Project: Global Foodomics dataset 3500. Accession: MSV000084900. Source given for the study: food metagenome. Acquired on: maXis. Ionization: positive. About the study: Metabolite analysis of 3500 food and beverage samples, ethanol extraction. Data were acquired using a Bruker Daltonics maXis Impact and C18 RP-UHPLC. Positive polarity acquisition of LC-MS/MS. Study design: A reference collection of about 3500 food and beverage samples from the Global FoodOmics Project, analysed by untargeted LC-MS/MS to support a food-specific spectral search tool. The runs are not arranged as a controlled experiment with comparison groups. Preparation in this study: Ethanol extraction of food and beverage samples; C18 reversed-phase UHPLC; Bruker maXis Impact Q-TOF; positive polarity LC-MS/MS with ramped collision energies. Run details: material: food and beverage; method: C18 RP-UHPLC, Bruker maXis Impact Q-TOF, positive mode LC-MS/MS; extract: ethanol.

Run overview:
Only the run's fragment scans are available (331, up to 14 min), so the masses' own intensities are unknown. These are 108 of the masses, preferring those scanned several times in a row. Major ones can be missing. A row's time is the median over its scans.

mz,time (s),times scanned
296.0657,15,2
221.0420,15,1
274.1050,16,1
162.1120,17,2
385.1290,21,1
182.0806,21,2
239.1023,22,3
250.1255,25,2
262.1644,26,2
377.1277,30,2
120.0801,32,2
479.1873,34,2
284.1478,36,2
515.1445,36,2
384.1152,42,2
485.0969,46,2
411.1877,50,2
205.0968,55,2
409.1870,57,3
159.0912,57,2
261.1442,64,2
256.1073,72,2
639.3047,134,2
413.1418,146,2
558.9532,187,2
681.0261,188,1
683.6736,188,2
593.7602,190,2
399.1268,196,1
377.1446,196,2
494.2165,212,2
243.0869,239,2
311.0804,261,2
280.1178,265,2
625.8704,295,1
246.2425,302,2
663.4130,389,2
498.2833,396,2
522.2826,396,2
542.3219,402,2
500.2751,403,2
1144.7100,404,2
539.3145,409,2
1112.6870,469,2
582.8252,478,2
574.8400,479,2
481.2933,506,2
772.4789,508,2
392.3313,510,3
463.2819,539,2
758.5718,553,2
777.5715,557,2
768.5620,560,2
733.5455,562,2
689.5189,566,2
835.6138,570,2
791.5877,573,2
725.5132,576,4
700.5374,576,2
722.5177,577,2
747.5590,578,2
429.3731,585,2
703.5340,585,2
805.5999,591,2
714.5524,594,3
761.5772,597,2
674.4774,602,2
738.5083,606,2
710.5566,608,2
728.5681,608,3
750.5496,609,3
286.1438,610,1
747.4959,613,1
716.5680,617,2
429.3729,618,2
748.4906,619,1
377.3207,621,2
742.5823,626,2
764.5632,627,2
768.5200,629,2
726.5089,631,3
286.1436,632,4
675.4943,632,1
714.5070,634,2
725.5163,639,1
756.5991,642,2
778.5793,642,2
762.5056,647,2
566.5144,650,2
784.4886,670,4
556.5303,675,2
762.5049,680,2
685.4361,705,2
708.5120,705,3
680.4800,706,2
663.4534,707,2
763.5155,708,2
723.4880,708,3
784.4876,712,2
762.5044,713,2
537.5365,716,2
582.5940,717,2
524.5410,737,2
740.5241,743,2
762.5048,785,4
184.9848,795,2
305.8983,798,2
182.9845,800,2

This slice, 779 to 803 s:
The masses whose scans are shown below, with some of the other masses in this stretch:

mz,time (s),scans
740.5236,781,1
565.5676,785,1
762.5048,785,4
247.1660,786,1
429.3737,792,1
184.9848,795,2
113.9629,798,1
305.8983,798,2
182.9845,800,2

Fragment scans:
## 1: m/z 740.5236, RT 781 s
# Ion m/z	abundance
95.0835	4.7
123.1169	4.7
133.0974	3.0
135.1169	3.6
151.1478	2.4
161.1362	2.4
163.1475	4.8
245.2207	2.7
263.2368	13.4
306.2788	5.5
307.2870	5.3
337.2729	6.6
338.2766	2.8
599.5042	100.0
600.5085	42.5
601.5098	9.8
Lipid: PE 36:4 (C41H74NO8P, [M+H]+).

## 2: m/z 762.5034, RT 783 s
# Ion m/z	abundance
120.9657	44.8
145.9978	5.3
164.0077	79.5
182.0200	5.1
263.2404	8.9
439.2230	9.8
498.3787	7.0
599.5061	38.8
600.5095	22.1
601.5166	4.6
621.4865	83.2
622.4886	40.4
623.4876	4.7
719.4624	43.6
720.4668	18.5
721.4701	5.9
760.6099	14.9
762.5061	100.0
Appears at about the same time as scan 1, and the two masses fit one molecule, C41H74NO8P, as [M+H]+ there and [M+Na]+ here. That would make the ion C41H74NNaO8P+.

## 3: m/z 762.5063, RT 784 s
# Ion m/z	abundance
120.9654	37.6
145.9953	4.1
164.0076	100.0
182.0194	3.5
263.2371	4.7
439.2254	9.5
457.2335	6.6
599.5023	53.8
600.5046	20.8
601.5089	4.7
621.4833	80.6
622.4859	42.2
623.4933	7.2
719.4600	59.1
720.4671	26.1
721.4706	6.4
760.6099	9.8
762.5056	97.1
Comes out with scan 1, and the two masses fit one molecule, C41H74NO8P, as [M+H]+ there and [M+Na]+ here. The ion is then C41H74NNaO8P+.

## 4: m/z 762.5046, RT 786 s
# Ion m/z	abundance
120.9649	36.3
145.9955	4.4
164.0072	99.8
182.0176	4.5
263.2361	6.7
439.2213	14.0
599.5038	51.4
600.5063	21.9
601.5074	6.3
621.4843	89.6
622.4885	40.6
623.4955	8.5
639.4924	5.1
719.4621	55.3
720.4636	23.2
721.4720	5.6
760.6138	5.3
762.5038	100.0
Comes out with scan 1, and the two masses fit one molecule, C41H74NO8P, as [M+H]+ there and [M+Na]+ here. The ion is then C41H74NNaO8P+.

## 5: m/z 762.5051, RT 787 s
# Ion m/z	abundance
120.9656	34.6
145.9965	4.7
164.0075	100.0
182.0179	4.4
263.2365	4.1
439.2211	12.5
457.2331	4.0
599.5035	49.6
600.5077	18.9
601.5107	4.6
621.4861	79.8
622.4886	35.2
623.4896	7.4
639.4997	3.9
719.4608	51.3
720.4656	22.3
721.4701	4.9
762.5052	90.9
Appears at about the same time as scan 1, and the two masses fit one molecule, C41H74NO8P, as [M+H]+ there and [M+Na]+ here. The ion is then C41H74NNaO8P+.

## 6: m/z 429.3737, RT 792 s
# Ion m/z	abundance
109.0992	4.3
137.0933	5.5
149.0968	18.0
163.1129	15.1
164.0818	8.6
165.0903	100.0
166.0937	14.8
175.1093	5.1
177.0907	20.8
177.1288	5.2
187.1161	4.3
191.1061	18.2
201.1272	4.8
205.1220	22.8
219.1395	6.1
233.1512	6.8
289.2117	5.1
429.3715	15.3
Assigned ions: 205.1220 C13H17O2+, 191.1061 C12H15O2+, 177.0907 C11H13O2+, 165.0903 C10H13O2+. Ion formula C29H49O2+; adduct and structure open. (p = 0.99). Likely class: Prenol lipids.
Chance of each structure:
  Cc1c(C)c2c(c(C)c1O)C=CC(C)(CCCC(C)CCCC(C)CCCC(C)C)O2 as [M+H]+, p=0.12
  Tocopherylquinone, CC1=C(C)C(=O)C(CCC(C)(O)CCCC(C)CCCC(C)CCCC(C)C)=C(C)C1=O as [M+H-H2O]+, p=0.09
  Cc1c(C)c2c(c(C)c1O)CCC(C)(CCCC(C)CCCC(C)CCCC(C)(C)O)O2 as [M+H-H2O]+, p=0.04
  13-hydroxy-alpha-tocopherol, Cc1c(C)c2c(c(C)c1O)CCC(C)(CCCC(C)CCCC(C)CCCC(C)CO)O2 as [M+H-H2O]+, p=0.03
  something else, p=0.72

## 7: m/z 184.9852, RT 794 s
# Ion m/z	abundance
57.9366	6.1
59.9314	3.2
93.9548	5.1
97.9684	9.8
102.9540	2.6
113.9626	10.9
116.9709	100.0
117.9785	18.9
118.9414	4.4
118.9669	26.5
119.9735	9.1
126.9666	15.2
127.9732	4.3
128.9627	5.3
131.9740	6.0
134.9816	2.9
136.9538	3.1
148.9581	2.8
Likely inorganic or metal-containing ion. (p = 0.80)

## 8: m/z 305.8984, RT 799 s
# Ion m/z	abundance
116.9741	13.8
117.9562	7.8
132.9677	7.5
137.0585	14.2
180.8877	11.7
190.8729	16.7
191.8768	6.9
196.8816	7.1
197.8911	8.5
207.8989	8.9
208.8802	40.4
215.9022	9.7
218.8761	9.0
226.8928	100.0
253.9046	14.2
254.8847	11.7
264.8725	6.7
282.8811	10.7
Likely inorganic or metal-containing ion. (p = 0.80)

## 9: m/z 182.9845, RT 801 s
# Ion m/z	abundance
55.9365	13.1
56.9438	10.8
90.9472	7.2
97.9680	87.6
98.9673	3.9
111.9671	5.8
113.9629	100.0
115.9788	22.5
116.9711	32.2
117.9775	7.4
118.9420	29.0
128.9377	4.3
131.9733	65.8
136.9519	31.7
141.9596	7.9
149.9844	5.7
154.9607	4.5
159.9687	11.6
Likely inorganic or metal-containing ion. (p = 0.80)

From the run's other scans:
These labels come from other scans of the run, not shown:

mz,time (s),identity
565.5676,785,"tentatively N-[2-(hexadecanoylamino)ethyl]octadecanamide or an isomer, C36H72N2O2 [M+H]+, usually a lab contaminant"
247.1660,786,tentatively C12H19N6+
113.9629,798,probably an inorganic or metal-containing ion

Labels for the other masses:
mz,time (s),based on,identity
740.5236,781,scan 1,"PE 36:4, C41H74NO8P [M+H]+"
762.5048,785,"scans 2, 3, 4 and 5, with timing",probably [M+Na]+ of the molecule that gives 740.5236 (PE 36:4)
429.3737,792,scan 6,C29H49O2+
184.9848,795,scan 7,probably an inorganic or metal-containing ion
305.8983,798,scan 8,probably an inorganic or metal-containing ion
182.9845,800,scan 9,probably an inorganic or metal-containing ion

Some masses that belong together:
- At 781 s, 2 masses probably come from one molecule, PE 36:4 (C41H74NO8P): 740.5236 [M+H]+ and 762.5048 [M+Na]+.